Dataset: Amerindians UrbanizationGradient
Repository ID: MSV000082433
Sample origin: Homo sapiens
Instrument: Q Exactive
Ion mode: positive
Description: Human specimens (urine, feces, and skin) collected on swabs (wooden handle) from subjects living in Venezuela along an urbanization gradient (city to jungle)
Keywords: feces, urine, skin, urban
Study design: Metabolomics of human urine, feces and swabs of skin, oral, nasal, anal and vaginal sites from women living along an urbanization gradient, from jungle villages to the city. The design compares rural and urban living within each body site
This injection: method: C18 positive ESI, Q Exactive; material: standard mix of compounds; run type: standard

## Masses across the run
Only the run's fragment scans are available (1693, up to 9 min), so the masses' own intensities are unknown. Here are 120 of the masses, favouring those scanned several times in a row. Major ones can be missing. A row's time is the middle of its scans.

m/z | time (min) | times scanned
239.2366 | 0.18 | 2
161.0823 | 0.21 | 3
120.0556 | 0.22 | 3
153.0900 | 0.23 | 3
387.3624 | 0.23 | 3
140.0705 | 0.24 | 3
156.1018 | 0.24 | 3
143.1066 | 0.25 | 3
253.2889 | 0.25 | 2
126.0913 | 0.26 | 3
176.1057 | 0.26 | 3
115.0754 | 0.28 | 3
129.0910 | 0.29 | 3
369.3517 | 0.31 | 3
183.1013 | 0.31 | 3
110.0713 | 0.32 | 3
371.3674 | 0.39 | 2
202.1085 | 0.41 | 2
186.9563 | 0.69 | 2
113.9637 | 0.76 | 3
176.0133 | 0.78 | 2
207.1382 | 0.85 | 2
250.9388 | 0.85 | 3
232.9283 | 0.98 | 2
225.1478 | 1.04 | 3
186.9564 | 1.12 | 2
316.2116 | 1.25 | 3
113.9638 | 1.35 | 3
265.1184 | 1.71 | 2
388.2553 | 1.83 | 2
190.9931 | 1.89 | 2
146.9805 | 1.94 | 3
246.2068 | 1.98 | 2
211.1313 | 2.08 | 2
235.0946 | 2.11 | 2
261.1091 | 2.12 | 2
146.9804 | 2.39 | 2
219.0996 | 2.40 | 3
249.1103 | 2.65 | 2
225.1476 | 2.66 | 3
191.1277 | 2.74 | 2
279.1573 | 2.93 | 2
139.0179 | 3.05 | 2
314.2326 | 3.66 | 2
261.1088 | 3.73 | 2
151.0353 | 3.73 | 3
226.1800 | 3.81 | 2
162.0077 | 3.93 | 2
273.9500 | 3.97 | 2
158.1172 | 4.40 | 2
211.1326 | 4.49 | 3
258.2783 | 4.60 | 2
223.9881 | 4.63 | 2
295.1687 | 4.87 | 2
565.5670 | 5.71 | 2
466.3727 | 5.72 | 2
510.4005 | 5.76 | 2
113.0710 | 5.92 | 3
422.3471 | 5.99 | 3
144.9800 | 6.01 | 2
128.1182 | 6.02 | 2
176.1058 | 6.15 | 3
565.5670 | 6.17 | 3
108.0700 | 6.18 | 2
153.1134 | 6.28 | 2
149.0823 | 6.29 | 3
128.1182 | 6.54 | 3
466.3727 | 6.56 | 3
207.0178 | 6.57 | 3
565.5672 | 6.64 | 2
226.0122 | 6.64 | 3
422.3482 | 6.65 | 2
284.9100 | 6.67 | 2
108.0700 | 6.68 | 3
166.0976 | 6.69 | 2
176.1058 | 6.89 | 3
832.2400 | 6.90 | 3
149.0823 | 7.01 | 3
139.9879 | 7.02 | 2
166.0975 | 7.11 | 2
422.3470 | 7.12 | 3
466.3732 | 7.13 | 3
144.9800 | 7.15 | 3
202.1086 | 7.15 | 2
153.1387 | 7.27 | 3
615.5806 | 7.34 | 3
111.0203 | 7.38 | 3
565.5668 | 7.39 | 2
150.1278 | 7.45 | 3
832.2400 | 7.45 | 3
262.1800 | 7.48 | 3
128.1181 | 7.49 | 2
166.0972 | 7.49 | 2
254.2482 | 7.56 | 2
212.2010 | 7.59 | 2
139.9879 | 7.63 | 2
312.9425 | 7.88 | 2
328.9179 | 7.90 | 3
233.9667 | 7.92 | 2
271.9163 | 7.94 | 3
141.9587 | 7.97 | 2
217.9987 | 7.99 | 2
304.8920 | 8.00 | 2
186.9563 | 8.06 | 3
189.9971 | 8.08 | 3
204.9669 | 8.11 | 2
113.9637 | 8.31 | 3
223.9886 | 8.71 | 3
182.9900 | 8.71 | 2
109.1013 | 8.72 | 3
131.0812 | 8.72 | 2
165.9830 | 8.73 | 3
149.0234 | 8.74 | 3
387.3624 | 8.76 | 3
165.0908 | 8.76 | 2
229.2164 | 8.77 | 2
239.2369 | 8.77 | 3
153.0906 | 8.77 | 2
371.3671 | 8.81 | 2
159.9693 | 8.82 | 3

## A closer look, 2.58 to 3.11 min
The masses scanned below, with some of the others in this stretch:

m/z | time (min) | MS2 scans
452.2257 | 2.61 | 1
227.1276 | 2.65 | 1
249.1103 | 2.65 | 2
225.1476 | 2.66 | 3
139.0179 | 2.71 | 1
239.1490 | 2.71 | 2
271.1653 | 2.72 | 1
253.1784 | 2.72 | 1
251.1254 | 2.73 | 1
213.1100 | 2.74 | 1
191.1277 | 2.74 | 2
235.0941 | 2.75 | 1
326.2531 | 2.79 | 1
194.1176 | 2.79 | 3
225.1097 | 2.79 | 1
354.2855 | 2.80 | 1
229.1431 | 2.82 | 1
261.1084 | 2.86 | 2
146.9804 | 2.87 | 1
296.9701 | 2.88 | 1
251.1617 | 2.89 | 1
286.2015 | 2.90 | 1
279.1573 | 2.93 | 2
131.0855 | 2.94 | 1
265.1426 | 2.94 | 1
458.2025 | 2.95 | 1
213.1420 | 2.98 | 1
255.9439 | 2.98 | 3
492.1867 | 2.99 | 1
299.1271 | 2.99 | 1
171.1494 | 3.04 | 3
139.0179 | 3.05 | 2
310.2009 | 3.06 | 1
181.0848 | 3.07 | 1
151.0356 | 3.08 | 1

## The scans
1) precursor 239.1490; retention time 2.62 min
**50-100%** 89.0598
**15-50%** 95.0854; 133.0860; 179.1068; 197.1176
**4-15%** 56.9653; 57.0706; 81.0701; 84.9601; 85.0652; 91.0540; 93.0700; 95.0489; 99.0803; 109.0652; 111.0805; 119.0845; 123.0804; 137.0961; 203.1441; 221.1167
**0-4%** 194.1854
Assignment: [M+H]+ of C10H22O6; a weak lead is pentaethylene glycol, OCCOCCOCCOCCOCCO or something close to it. Estimated probability 0.58. Class: Organooxygen compounds.
Peaks:
137.0961 = C9H13O+
133.0860 = C6H13O3+
123.0804 = C8H11O+
111.0805 = C7H11O+
109.0652 = C7H9O+
99.0803 = C6H11O+
95.0854 = C7H11+
95.0489 = C6H7O+
93.0700 = C7H9+
91.0540 = C7H7+
89.0598 = C4H9O2+
85.0652 = C5H9O+
81.0701 = C6H9+
57.0706 = C4H9+
Ranked candidates for C10H22O6 [M+H]+:
pentaethylene glycol, OCCOCCOCCOCCOCCO 0.43
not listed 0.57

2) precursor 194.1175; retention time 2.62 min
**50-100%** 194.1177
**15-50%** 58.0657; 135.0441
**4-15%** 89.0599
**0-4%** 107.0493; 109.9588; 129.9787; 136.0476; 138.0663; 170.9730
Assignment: Tentatively (4-carboxyphenyl)methyl-trimethylazanium, C[N+](C)(C)Cc1ccc(C(=O)O)cc1 (C11H16NO2, [M]+). Estimated probability 0.55.
Peaks:
194.1177 = C11H16NO2+ (precursor)
135.0441 = C8H7O2+ (loss of C3H9N)
58.0657 = C3H8N+
Ranked candidates for C11H16NO2 [M]+:
(4-carboxyphenyl)methyl-trimethylazanium, C[N+](C)(C)Cc1ccc(C(=O)O)cc1 0.55
(3-carboxyphenyl)methyl-trimethylazanium, C[N+](C)(C)Cc1cccc(C(=O)O)c1 0.06
not listed 0.39

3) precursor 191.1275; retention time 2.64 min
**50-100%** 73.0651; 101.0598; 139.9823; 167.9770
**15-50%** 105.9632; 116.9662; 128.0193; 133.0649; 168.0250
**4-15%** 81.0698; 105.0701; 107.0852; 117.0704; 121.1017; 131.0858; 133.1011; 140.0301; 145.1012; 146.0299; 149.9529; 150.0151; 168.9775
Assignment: Ion C9H19O4+, likely [M+H]+ of C9H18O4; structure open. Some main peaks are unassigned, so the spectrum may be mixed.

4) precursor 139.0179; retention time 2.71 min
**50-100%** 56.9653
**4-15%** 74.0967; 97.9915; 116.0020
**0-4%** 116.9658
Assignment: Reads as inorganic or metal-containing ion. Estimated probability 0.80.

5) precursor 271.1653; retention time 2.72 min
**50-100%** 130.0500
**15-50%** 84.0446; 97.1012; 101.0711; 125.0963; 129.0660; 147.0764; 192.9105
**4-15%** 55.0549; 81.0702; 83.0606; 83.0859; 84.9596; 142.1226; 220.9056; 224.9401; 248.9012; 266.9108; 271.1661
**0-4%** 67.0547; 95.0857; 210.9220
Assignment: Probably FA 8:1 amide of glutamine, C13H22N2O4, as [M+H]+. Estimated probability 0.72.
Peaks:
271.1661 = C13H23N2O4+ (precursor)
147.0764 = C5H11N2O3+
142.1226 = C8H16NO+
130.0500 = C5H8NO3+
129.0660 = C5H9N2O2+
125.0963 = C8H13O+
101.0711 = C4H9N2O+
97.1012 = C7H13+
84.0446 = C4H6NO+
83.0859 = C6H11+
83.0606 = C4H7N2+
81.0702 = C6H9+
55.0549 = C4H7+

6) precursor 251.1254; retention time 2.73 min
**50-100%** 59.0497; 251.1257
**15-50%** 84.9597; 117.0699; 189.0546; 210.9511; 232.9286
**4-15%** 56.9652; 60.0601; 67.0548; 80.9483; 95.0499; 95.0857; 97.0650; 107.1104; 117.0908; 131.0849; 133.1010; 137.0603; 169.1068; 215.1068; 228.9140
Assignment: Best ion formula, uncertain: C12H20NaO4+. Estimated probability 0.53.
Peaks:
251.1257 = C12H20NaO4+ (precursor)
137.0603 = C8H9O2+
133.1010 = C10H13+
131.0849 = C10H11+
117.0908 = C6H13O2+
117.0699 = C9H9+
97.0650 = C6H9O+
95.0857 = C7H11+
95.0499 = C6H7O+
67.0548 = C5H7+
59.0497 = C3H7O+

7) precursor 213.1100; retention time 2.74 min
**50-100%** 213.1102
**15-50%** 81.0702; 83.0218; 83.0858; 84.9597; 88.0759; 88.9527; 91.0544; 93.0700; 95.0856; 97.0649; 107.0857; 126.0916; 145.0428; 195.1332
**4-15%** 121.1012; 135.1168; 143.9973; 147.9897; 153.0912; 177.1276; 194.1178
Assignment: Elutes with scan 3, and together they fit one molecule, C9H18O4, as [M+H]+ there and [M+Na]+ here. So this ion is probably C9H18NaO4+.

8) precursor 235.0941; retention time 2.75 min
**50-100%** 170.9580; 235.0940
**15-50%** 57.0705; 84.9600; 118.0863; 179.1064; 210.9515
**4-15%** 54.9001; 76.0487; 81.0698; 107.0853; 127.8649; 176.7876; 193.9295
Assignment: The ion is C11H16NaO4+. Another ion of the same compound would help confirm this.

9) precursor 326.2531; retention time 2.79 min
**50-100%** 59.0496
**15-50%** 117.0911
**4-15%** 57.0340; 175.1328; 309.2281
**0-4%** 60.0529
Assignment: Likely PPG (5), CC(O)COC(C)COC(C)COC(C)COC(C)CO (C15H32O6, [M+NH4]+). Estimated probability 0.71.
Peaks:
309.2281 = C15H33O6+ (loss of NH3)
175.1328 = C9H19O3+
117.0911 = C6H13O2+
59.0496 = C3H7O+
57.0340 = C3H5O+
Ranked candidates for C15H32O6 [M+NH4]+:
PPG (5), CC(O)COC(C)COC(C)COC(C)COC(C)CO 0.71
OCCCOCCCOCCCOCCCOCCCO 0.09
CC(O)COCC(C)OC(C)COCC(C)OC(C)CO 0.03
not listed 0.17

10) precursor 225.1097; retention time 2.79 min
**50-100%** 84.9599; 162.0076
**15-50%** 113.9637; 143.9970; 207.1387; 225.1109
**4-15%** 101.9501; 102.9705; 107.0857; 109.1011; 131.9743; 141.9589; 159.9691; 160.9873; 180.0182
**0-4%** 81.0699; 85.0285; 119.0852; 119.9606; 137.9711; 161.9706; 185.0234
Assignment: Best ion formula, uncertain: C10H18NaO4+. Another ion of the same compound would help confirm this. Some main peaks are unassigned, so the spectrum may be mixed.

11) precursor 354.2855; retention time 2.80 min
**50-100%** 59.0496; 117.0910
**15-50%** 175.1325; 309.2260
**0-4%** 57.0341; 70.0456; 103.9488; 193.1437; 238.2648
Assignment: Ion C17H40NO6+, likely [M+NH4]+ of C17H36O6; structure open. Estimated probability 0.97.
Peaks:
175.1325 = C9H19O3+
117.0910 = C6H13O2+
59.0496 = C3H7O+
Ranked candidates for C17H36O6 [M+NH4]+:
CCOCC(C)OCC(C)OCC(C)OCC(C)OCC(C)O 0.46
CCOC(C)COC(C)COC(C)COC(C)COC(C)CO 0.29
not listed 0.25

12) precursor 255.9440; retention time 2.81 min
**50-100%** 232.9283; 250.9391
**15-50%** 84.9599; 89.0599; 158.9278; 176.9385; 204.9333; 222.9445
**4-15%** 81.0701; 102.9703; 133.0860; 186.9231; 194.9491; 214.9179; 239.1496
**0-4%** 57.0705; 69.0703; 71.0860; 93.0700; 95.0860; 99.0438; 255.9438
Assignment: Reads as inorganic or metal-containing ion. Estimated probability 0.80.

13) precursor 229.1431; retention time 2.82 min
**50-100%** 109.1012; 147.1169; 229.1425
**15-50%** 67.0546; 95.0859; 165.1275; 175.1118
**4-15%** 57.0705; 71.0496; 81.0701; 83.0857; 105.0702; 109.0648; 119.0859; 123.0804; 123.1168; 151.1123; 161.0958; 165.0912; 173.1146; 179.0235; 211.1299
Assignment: Ion C12H21O4+, likely [M+H]+ of C12H20O4; structure open. Estimated probability 0.91.
Peaks:
229.1425 = C12H21O4+ (precursor)
175.1118 = C12H15O+ (loss of 3 H2O)
165.1275 = C11H17O+ (loss of CH2O2 + H2O)
165.0912 = C10H13O2+
161.0958 = C11H13O+
151.1123 = C10H15O+ (loss of C2H6O3)
147.1169 = C11H15+
123.1168 = C9H15+
123.0804 = C8H11O+
119.0859 = C9H11+
109.1012 = C8H13+
109.0648 = C7H9O+
105.0702 = C8H9+
95.0859 = C7H11+
83.0857 = C6H11+
81.0701 = C6H9+
71.0496 = C4H7O+
67.0546 = C5H7+
57.0705 = C4H9+

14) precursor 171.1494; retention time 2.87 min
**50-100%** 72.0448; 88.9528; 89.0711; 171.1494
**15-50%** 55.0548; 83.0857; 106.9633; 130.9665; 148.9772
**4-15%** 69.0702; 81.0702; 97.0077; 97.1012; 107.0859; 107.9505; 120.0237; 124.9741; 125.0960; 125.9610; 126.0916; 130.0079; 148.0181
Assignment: Ion C9H19N2O+, likely [M+H]+ of C9H18N2O; structure open.

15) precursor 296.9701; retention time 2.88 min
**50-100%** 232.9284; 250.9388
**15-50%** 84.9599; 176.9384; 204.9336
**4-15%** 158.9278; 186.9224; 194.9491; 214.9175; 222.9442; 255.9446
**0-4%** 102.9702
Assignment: Reads as inorganic or metal-containing ion. Estimated probability 0.80.

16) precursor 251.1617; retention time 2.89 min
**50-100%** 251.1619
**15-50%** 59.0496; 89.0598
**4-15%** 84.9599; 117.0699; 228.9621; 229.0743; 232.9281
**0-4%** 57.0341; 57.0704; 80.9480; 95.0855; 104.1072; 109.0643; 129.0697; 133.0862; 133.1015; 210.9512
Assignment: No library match. No formula scored well. Fragments with one fitting formula: 133.0862 C6H13O3+, 104.1072 C5H14NO+, 95.0855 C7H11+, 89.0598 C4H9O2+, 59.0496 C3H7O+, 57.0704 C4H9+, 57.0341 C3H5O+. Commonly read as 89.0598 (polyethylene glycol unit), though other structures fit.

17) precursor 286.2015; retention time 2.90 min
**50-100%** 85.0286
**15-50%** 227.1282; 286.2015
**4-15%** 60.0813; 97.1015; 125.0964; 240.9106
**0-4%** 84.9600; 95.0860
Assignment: The ion is C15H28NO4+. Estimated probability 1.00. Class: Fatty Acyls.
Peaks:
286.2015 = C15H28NO4+ (precursor)
227.1282 = C12H19O4+ (loss of C3H9N)
125.0964 = C8H13O+
97.1015 = C7H13+
85.0286 = C4H5O2+
60.0813 = C3H10N+

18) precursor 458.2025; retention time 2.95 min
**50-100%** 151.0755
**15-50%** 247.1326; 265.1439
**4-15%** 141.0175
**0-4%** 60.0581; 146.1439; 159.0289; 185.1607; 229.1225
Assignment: Ion C21H32NO10+, likely [M+NH4]+ of C21H28O10; structure open. Estimated probability 0.98.
Peaks:
265.1439 = C15H21O4+
247.1326 = C15H19O3+
151.0755 = C9H11O2+
141.0175 = C6H5O4+
Ranked candidates for C21H28O10 [M+NH4]+:
gamma-CEHC glucuronide, Cc1c(OC2OC(C(=O)O)C(O)C(O)C2O)cc2c(c1C)OC(C)(CCC(=O)O)CC2 0.45
not listed 0.55

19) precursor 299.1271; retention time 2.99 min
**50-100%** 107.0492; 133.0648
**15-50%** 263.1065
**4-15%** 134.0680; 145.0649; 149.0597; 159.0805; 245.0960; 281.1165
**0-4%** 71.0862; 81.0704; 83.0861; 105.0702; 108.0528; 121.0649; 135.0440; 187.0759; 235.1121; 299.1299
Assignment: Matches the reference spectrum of Enterolactone. Formula C18H18O4, ion [M+H]+, structure C1OC(=O)C(Cc2cccc(O)c2)C1Cc1cccc(O)c1.
Peaks:
299.1299 = C18H19O4+ (precursor)
281.1165 = C18H17O3+ (loss of H2O)
263.1065 = C18H15O2+ (loss of 2 H2O)
245.0960 = C18H13O+ (loss of 3 H2O)
235.1121 = C17H15O+ (loss of CH2O2 + H2O)
187.0759 = C12H11O2+
159.0805 = C11H11O+
149.0597 = C9H9O2+
145.0649 = C10H9O+
135.0440 = C8H7O2+
133.0648 = C9H9O+
121.0649 = C8H9O+
107.0492 = C7H7O+ from *Cc1cccc(O)c1
105.0702 = C8H9+

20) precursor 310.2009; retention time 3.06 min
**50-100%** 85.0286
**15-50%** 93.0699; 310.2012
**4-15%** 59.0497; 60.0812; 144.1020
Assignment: acylcarnitine; CAR 10:3; C17H27NO4; [M+H]+.
Peaks:
310.2012 = C17H28NO4+ (precursor)
144.1020 = C7H14NO2+
93.0699 = C7H9+
85.0286 = C4H5O2+
60.0812 = C3H10N+
59.0497 = C3H7O+

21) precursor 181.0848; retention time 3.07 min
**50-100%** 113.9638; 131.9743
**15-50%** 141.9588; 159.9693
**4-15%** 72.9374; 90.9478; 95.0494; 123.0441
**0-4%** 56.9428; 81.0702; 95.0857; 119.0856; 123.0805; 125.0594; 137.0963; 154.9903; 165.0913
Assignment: Reads as inorganic or metal-containing ion. Estimated probability 0.80.

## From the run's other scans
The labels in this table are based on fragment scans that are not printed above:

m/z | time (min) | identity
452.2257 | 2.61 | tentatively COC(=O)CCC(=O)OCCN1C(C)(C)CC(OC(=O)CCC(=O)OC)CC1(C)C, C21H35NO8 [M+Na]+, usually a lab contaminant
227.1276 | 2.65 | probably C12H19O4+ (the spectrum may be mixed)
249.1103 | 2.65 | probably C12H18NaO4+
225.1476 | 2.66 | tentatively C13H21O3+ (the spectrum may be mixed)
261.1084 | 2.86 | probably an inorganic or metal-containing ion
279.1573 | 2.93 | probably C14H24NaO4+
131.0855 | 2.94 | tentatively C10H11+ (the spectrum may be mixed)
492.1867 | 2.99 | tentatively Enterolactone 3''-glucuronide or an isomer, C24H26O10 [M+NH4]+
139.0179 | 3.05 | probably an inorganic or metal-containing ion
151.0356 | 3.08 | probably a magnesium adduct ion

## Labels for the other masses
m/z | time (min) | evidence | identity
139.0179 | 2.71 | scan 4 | probably an inorganic or metal-containing ion
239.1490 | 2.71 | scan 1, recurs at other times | tentatively pentaethylene glycol or an isomer, C10H22O6 [M+H]+, usually a lab contaminant (perhaps background, or a peak's tail)
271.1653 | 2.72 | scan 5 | likely FA 8:1 amide of glutamine, C13H22N2O4 [M+H]+
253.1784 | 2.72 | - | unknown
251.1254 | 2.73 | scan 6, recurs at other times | tentatively C12H20NaO4+ (perhaps background, or a peak's tail)
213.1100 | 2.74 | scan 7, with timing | probably [M+Na]+ of the molecule that gives 191.1277 (C9H18O4)
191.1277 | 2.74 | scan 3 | probably C9H18O4 [M+H]+ (the spectrum may be mixed)
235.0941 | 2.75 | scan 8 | probably C11H16NaO4+
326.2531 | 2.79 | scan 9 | likely PPG (5), C15H32O6 [M+NH4]+, usually a lab contaminant
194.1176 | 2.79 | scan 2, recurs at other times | tentatively (4-carboxyphenyl)methyl-trimethylazanium, C11H16NO2 [M]+, usually a lab contaminant (perhaps background, or a peak's tail)
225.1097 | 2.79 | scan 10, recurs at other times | tentatively C10H18NaO4+ (the spectrum may be mixed) (perhaps background, or a peak's tail)
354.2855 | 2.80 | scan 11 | probably C17H36O6 [M+NH4]+
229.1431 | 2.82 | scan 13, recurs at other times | probably C12H20O4 [M+H]+ (perhaps background, or a peak's tail)
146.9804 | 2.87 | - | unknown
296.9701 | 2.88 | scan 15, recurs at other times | probably an inorganic or metal-containing ion (perhaps background, or a peak's tail)
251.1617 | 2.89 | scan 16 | unknown
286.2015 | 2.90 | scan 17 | C15H28NO4+
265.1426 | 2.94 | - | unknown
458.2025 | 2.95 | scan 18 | probably C21H28O10 [M+NH4]+
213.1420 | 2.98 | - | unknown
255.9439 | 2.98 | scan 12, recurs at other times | probably an inorganic or metal-containing ion (perhaps background, or a peak's tail)
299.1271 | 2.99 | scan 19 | putatively Enterolactone, C18H18O4 [M+H]+
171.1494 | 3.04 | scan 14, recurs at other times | probably C9H18N2O [M+H]+ (perhaps background, or a peak's tail)
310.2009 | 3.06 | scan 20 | CAR 10:3, C17H27NO4 [M+H]+
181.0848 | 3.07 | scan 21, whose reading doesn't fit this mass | unknown

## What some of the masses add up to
- At 2.74 min, 2 masses probably come from one molecule, C9H18O4: 191.1277 [M+H]+ and 213.1100 [M+Na]+.